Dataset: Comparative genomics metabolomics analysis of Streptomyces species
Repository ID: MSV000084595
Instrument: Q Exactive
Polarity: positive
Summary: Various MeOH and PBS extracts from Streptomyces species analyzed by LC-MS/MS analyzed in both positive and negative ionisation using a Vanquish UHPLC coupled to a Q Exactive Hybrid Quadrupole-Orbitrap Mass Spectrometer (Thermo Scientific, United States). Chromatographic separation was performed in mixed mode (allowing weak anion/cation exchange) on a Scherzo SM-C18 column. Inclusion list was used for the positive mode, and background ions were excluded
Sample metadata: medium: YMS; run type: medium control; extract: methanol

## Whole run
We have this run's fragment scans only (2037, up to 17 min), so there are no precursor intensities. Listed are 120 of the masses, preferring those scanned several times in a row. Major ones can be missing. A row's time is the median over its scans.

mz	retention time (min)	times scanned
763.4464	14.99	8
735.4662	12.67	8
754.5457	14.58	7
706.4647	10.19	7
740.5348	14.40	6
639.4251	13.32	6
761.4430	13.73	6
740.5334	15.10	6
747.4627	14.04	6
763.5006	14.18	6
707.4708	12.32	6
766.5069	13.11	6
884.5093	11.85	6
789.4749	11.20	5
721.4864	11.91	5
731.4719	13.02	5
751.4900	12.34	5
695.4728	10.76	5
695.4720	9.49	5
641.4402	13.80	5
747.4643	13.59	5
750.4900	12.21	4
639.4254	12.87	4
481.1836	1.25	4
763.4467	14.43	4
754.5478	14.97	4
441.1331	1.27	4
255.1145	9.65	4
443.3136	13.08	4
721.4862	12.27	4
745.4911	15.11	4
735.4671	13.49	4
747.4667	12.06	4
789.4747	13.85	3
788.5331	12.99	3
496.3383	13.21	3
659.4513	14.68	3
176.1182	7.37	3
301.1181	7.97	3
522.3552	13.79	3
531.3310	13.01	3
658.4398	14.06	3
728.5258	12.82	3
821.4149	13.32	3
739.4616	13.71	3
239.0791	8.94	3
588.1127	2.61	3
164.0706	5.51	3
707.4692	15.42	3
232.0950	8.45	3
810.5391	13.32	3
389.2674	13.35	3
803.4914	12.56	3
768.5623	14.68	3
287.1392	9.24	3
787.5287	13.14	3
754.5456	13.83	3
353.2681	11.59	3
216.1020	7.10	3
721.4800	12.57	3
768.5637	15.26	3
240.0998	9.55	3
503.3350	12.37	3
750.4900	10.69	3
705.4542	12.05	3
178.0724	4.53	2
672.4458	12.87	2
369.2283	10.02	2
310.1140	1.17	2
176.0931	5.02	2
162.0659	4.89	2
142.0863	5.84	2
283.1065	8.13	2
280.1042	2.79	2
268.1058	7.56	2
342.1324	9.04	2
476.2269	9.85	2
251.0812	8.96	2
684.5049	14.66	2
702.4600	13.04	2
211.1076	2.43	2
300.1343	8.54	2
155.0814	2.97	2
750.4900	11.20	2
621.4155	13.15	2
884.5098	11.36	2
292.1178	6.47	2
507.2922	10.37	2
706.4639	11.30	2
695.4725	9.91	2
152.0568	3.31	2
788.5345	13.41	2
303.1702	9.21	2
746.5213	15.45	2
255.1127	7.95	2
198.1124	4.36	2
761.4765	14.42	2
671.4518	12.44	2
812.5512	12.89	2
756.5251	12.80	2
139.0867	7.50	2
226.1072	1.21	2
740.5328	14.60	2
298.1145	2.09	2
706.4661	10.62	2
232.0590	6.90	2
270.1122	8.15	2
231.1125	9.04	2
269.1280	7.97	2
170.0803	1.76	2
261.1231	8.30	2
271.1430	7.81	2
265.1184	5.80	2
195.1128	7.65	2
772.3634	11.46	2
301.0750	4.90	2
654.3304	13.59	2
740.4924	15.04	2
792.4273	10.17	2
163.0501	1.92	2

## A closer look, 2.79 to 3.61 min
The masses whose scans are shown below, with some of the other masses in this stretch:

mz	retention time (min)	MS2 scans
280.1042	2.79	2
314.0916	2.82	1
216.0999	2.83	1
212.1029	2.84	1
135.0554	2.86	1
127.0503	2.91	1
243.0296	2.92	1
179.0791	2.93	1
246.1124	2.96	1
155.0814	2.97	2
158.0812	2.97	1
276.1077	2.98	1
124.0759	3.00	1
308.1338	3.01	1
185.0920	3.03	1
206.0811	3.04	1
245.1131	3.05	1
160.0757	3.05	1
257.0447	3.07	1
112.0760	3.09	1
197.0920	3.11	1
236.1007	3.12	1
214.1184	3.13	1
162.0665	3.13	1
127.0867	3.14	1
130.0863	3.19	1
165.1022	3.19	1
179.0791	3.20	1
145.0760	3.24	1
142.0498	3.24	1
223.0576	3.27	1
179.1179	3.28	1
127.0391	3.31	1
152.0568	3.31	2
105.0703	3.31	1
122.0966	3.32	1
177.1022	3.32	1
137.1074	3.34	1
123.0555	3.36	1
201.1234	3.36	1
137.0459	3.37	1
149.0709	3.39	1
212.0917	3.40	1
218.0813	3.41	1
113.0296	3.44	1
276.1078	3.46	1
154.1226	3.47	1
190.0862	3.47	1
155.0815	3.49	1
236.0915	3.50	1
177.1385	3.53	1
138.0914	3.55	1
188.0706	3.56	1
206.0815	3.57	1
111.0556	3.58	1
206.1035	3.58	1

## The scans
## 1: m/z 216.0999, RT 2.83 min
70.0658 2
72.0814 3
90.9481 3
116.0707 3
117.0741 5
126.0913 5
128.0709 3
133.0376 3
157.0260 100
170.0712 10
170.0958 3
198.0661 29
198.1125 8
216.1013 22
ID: C11H15NNaO2+; most likely C11H15NO2 as [M+Na]+. No structure assigned. This ion alone may not settle the call.
Fragment ions:
  m/z 216.1013 precursor
  m/z 157.0260 C8H6NaO2+ (loss of C3H9N)
  m/z 126.0913 C7H12NO+ (loss of C4H3NaO)

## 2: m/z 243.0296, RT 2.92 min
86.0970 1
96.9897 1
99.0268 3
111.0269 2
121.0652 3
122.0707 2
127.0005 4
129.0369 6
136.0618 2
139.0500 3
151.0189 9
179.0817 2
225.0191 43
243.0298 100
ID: Precursor loses H2O to 225.0191. Small ions: 139.0500 C6H7N2O2+, 136.0618 C5H6N5+. Ranked ion formulas (unconfirmed): C8H12NaO5S+ 0.10. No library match.

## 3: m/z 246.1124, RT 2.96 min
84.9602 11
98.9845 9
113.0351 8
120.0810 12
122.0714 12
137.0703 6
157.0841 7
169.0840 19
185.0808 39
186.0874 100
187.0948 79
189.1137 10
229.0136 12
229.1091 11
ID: Tentative composition C14H16NO3+. Some main peaks are unassigned, so the spectrum may be mixed.

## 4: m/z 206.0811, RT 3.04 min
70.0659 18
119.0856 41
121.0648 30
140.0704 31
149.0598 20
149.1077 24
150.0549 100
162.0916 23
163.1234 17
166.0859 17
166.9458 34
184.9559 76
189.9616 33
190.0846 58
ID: C11H12NO3+; most likely C11H11NO3 as [M+H]+. No structure assigned.
Chance of each structure for C11H11NO3 [M+H]+:
  Acuminatopyrone, COc1cc(=O)oc2ncc(C)c(C)c12, p=18%
  not listed, p=82%
Fragment ions:
  m/z 162.0916 C10H12NO+ (loss of CO2)
  m/z 150.0549 C8H8NO2+ (loss of C3H4O)
  m/z 149.0598 C9H9O2+ (loss of C2H3NO)
  m/z 140.0704 C7H10NO2+ (loss of C4H2O)
  m/z 121.0648 C8H9O+ (loss of C3H3NO2)
  m/z 119.0856 C9H11+ (loss of C2HNO3)
  m/z 70.0659 C4H8N+

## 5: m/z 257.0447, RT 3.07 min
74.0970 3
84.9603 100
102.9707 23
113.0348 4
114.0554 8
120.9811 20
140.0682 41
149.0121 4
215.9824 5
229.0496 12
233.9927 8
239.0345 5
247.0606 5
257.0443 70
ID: Precursor loses CO to 229.0496. Small ions: 114.0554 C5H8NO2+. No formula scored well. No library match.

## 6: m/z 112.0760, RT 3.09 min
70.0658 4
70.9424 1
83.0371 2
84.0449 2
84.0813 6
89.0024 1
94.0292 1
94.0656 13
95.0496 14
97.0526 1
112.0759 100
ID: C6H10NO+; most likely C6H9NO as [M+H]+. No structure assigned.
Chance of each structure for C6H9NO [M+H]+:
  5-Imino-2-methyl-1-cyclopenten-1-ol, CC1=C(O)C(=N)CC1, p=6%
  3-methyl-3,4-dihydro-1H-pyridin-2-one, CC1CC=CNC1=O, p=4%
  3-amino-2-methylcyclopent-2-en-1-one, CC1=C(N)CCC1=O, p=3%
  not listed, p=87%
Fragment ions:
  m/z 112.0759 precursor
  m/z 95.0496 C6H7O+ (loss of NH3)
  m/z 94.0656 C6H8N+ (loss of H2O)
  m/z 84.0813 C5H10N+ (loss of CO)
  m/z 84.0449 C4H6NO+ (loss of C2H4)
  m/z 70.0658 C4H8N+ (loss of C2H2O)

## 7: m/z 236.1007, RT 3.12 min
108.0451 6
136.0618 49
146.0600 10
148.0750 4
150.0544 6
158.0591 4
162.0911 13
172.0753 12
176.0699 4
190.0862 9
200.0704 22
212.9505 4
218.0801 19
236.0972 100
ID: Small ions: 108.0451 C6H6NO+. No formula scored well. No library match.

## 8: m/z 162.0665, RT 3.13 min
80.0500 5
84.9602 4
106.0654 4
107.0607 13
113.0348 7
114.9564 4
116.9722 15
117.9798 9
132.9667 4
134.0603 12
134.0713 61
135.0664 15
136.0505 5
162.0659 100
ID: Precursor loses CO to 134.0713. Ranked ion formulas (unconfirmed): C8H8N3O+ 0.65. Assuming C8H8N3O+: assigned ions: 136.0505 C6H6N3O+, 134.0713 C7H8N3+, 107.0607 C6H7N2+, 106.0654 C7H8N+, 80.0500 C5H6N+. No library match.

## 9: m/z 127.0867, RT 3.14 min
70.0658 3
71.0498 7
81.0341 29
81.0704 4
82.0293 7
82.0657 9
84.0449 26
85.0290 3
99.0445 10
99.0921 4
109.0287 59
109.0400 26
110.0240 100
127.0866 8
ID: The ion is C6H11N2O+. Possibly formed in the source.

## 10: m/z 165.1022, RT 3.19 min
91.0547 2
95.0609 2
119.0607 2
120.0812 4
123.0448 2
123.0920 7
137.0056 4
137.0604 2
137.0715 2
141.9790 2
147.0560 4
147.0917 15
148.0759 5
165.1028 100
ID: The ion is C9H13N2O+.
Fragment ions:
  m/z 165.1028 precursor
  m/z 148.0759 C9H10NO+ (loss of NH3)
  m/z 147.0917 C9H11N2+ (loss of H2O)
  m/z 137.0715 C7H9N2O+ (loss of C2H4)
  m/z 123.0920 C7H11N2+ (loss of C2H2O)
  m/z 120.0812 C8H10N+ (loss of CH3NO)
  m/z 119.0607 C7H7N2+ (loss of C2H6O)
  m/z 95.0609 C5H7N2+ (loss of C4H6O)
  m/z 91.0547 C7H7+ (loss of C2H6N2O)

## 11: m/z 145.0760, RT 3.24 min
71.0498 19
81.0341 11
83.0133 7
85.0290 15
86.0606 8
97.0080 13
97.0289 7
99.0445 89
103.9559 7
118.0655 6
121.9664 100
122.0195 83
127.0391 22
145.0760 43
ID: Small ions: 118.0655 C8H8N+. No formula scored well. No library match.

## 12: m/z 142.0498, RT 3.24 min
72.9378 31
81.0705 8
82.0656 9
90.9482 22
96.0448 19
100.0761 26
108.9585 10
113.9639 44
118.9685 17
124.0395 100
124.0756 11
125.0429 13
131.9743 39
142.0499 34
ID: C6H8NO3+; most likely C6H7NO3 as [M+H]+. No structure assigned.

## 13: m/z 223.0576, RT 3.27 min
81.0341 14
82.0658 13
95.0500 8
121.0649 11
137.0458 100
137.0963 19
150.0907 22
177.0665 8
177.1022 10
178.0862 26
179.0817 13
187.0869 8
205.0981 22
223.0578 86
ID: Small ions: 137.0458 C5H5N4O+, 121.0649 C8H9O+, 81.0341 C5H5O+. No formula scored well. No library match.

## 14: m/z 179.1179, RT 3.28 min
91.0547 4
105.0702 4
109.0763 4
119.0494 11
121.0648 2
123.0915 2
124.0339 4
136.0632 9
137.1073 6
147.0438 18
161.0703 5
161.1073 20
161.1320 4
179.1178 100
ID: The ion is C10H15N2O+.
Fragment ions:
  m/z 179.1178 precursor
  m/z 161.1073 C10H13N2+ (loss of H2O)
  m/z 137.1073 C8H13N2+ (loss of C2H2O)
  m/z 136.0632 C7H8N2O+•
  m/z 123.0915 C7H11N2+ (loss of C3H4O)
  m/z 121.0648 C8H9O+ (loss of C2H6N2)
  m/z 119.0494 C8H7O+ (loss of C2H8N2)
  m/z 109.0763 C6H9N2+ (loss of C4H6O)
  m/z 105.0702 C8H9+ (loss of C2H6N2O)
  m/z 91.0547 C7H7+ (loss of C3H8N2O)

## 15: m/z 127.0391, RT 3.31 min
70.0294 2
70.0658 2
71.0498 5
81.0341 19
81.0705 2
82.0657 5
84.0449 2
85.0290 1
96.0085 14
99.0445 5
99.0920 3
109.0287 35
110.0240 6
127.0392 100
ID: The ion is C6H7O3+. This scan alone may not settle the call.
Fragment ions:
  m/z 127.0392 precursor
  m/z 109.0287 C6H5O2+ (loss of H2O)
  m/z 99.0445 C5H7O2+ (loss of CO)
  m/z 81.0341 C5H5O+ (loss of CH2O2)
  m/z 71.0498 C4H7O+ (loss of C2O2)

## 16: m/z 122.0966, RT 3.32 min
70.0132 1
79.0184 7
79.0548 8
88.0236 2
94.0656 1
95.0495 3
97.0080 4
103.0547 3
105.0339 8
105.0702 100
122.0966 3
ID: The ion is C8H12N+.
Fragment ions:
  m/z 122.0966 precursor
  m/z 105.0702 C8H9+ (loss of NH3)
  m/z 79.0548 C6H7+ (loss of C2H5N)

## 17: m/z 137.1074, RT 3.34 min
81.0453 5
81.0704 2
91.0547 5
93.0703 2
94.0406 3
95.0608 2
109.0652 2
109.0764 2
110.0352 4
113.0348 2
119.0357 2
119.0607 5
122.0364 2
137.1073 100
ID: C8H13N2+; most likely C8H12N2 as [M+H]+. No structure assigned.

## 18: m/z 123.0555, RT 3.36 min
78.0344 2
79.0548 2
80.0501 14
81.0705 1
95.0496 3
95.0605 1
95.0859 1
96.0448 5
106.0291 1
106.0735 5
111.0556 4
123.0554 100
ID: C6H6N2O, seen as [M+H]+; assigned to Nicotinamide, NC(=O)c1cccnc1. Class: Pyridines and derivatives.
Chance of each structure for C6H6N2O [M+H]+:
  Nicotinamide, NC(=O)c1cccnc1, p=92%
  not listed, p=8%
Fragment ions:
  m/z 123.0554 precursor
  m/z 106.0291 C6H4NO+ (loss of NH3)
  m/z 96.0448 C5H6NO+ (loss of HCN)
  m/z 95.0605 C5H7N2+ (loss of CO)
  m/z 80.0501 C5H6N+ (loss of HNCO)
  m/z 78.0344 C5H4N+ (loss of CH3NO)

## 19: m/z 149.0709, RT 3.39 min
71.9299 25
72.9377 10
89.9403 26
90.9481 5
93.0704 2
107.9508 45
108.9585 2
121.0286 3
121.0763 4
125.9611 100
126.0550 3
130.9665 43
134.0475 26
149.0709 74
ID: The ion is C8H9N2O+. This scan alone may not settle the call.

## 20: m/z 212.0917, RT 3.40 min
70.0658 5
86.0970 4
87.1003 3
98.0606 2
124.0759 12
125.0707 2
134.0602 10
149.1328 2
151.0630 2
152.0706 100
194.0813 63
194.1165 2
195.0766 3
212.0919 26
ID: C10H14NO4+; most likely C10H13NO4 as [M+H]+. No structure assigned.
Chance of each structure for C10H13NO4 [M+H]+:
  CC(=O)OCc1c(CO)cnc(C)c1O, p=8%
  CC(=O)OCc1cnc(C)c(O)c1CO (in silico), p=3%
  not listed, p=89%
Fragment ions:
  m/z 212.0919 precursor
  m/z 194.0813 C10H12NO3+ (loss of H2O)
  m/z 152.0706 C8H10NO2+ (loss of C2H4O2)
  m/z 134.0602 C8H8NO+ (loss of C2H6O3)
  m/z 124.0759 C7H10NO+ (loss of C3H4O3)
  m/z 70.0658 C4H8N+

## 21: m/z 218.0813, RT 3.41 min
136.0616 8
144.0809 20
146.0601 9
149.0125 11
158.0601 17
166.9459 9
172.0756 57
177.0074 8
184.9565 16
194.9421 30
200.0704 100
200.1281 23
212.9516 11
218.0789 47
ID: C12H12NO3+; most likely C12H11NO3 as [M+H]+. No structure assigned.
Fragment ions:
  m/z 200.0704 C12H10NO2+ (loss of H2O)
  m/z 172.0756 C11H10NO+ (loss of CH2O2)
  m/z 158.0601 C10H8NO+ (loss of C2H4O2)
  m/z 146.0601 C9H8NO+ (loss of C3H4O2)
  m/z 144.0809 C10H10N+ (loss of C2H2O3)

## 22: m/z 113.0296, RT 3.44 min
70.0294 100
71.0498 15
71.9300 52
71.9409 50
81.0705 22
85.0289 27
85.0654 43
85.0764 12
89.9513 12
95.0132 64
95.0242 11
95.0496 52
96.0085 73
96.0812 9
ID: No formula scored well. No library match.

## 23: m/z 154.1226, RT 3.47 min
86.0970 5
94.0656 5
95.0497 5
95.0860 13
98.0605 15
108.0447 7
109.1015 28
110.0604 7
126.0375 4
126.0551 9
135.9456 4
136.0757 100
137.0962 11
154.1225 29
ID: The ion is C9H16NO+.

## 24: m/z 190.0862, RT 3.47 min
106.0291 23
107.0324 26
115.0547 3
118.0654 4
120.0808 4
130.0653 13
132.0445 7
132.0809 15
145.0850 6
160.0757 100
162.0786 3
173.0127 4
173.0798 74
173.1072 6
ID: C11H12NO2+; most likely C11H11NO2 as [M+H]+. No structure assigned.
Fragment ions:
  m/z 160.0757 C10H10NO+ (loss of CH2O)
  m/z 132.0809 C9H10N+ (loss of C2H2O2)
  m/z 132.0445 C8H6NO+ (loss of C3H6O)
  m/z 130.0653 C9H8N+ (loss of C2H4O2)
  m/z 106.0291 C6H4NO+ (loss of C5H8O)

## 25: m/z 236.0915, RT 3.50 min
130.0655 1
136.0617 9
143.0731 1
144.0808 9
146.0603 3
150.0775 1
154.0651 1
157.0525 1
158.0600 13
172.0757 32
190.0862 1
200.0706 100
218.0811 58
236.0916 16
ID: C12H14NO4+; most likely C12H13NO4 as [M+H]+. No structure assigned.
Fragment ions:
  m/z 236.0916 precursor
  m/z 218.0811 C12H12NO3+ (loss of H2O)
  m/z 200.0706 C12H10NO2+ (loss of 2 H2O)
  m/z 172.0757 C11H10NO+ (loss of CH2O2 + H2O)
  m/z 158.0600 C10H8NO+ (loss of C2H6O3)
  m/z 144.0808 C10H10N+ (loss of C2H4O4)

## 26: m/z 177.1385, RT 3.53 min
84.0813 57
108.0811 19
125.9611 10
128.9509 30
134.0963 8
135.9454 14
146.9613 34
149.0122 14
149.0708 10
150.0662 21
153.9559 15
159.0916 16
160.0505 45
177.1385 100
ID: C11H17N2+; most likely C11H16N2 as [M+H]+. No structure assigned.

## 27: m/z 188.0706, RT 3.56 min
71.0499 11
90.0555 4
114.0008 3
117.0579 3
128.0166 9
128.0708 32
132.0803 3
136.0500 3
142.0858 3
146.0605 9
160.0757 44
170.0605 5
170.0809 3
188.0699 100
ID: The ion is C11H10NO2+.
Fragment ions:
  m/z 188.0699 precursor
  m/z 170.0605 C11H8NO+ (loss of H2O)
  m/z 160.0757 C10H10NO+ (loss of CO)
  m/z 146.0605 C9H8NO+ (loss of C2H2O)
  m/z 132.0803 C9H10N+ (loss of C2O2)

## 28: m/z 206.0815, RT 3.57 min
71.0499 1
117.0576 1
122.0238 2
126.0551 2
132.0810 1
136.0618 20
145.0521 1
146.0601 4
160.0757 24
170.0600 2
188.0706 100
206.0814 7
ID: C11H12NO3+; most likely C11H11NO3 as [M+H]+. No structure assigned.
Fragment ions:
  m/z 206.0814 precursor
  m/z 188.0706 C11H10NO2+ (loss of H2O)
  m/z 160.0757 C10H10NO+ (loss of CH2O2)

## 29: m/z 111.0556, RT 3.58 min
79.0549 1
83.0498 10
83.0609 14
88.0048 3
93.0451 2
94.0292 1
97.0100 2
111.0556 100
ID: C5H7N2O+; most likely C5H6N2O as [M+H]+. No structure assigned.
Fragment ions:
  m/z 111.0556 precursor
  m/z 94.0292 C5H4NO+ (loss of NH3)
  m/z 93.0451 C5H5N2+ (loss of H2O)
  m/z 83.0609 C4H7N2+ (loss of CO)

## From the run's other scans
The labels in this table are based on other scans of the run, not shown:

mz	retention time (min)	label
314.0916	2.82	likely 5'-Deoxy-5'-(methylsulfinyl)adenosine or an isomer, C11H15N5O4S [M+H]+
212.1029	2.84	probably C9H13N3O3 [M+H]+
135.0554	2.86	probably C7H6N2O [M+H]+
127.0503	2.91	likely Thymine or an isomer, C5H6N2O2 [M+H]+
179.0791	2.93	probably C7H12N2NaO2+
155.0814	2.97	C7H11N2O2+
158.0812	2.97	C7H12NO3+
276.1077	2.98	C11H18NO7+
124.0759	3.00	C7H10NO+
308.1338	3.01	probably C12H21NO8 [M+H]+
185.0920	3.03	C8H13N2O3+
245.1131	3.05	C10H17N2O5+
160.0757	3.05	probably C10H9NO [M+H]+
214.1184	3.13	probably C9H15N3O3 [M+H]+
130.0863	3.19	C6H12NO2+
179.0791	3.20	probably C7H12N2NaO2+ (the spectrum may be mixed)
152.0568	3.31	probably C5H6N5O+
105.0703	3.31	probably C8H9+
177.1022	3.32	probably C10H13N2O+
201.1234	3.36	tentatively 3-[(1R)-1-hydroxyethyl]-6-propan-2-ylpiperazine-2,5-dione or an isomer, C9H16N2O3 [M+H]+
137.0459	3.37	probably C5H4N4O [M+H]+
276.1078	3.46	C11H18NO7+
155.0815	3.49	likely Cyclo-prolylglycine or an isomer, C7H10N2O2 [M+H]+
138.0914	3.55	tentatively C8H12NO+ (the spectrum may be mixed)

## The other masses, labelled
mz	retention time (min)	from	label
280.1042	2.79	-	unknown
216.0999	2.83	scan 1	probably C11H15NO2 [M+Na]+
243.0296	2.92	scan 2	unknown
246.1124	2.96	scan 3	tentatively C14H16NO3+ (the spectrum may be mixed)
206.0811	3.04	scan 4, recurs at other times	probably C11H11NO3 [M+H]+ (perhaps background, or a peak's tail)
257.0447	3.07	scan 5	unknown
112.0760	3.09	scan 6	probably C6H9NO [M+H]+
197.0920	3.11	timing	probably [M+H-NH3]+ of the molecule that gives 214.1184 (C9H15N3O3)
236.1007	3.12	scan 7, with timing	probably [M+Na]+ of the molecule that gives 214.1184 (C9H15N3O3)
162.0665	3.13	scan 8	unknown
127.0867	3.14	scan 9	probably C6H11N2O+
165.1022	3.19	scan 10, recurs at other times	C9H13N2O+ (perhaps background, or a peak's tail)
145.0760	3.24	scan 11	unknown
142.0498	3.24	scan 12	probably C6H7NO3 [M+H]+
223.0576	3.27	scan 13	unknown
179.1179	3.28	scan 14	C10H15N2O+
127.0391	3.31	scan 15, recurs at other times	probably C6H7O3+ (perhaps background, or a peak's tail)
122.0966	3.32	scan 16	C8H12N+
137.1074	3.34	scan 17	probably C8H12N2 [M+H]+
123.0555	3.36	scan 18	Nicotinamide, C6H6N2O [M+H]+
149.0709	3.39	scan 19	probably C8H9N2O+
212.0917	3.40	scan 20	probably C10H13NO4 [M+H]+
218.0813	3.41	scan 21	probably C12H11NO3 [M+H]+
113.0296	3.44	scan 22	unknown
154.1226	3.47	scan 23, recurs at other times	probably C9H16NO+ (perhaps background, or a peak's tail)
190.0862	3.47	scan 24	probably C11H11NO2 [M+H]+
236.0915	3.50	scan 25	probably C12H13NO4 [M+H]+
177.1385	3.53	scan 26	probably C11H16N2 [M+H]+
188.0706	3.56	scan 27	C11H10NO2+
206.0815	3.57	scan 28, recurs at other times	probably C11H11NO3 [M+H]+ (perhaps background, or a peak's tail)
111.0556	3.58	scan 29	probably C5H6N2O [M+H]+
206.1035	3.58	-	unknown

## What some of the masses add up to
- At 3.13 min, 3 masses probably come from one molecule, C9H15N3O3: 214.1184 [M+H]+, 236.1007 [M+Na]+ and 197.0920 [M+H-NH3]+.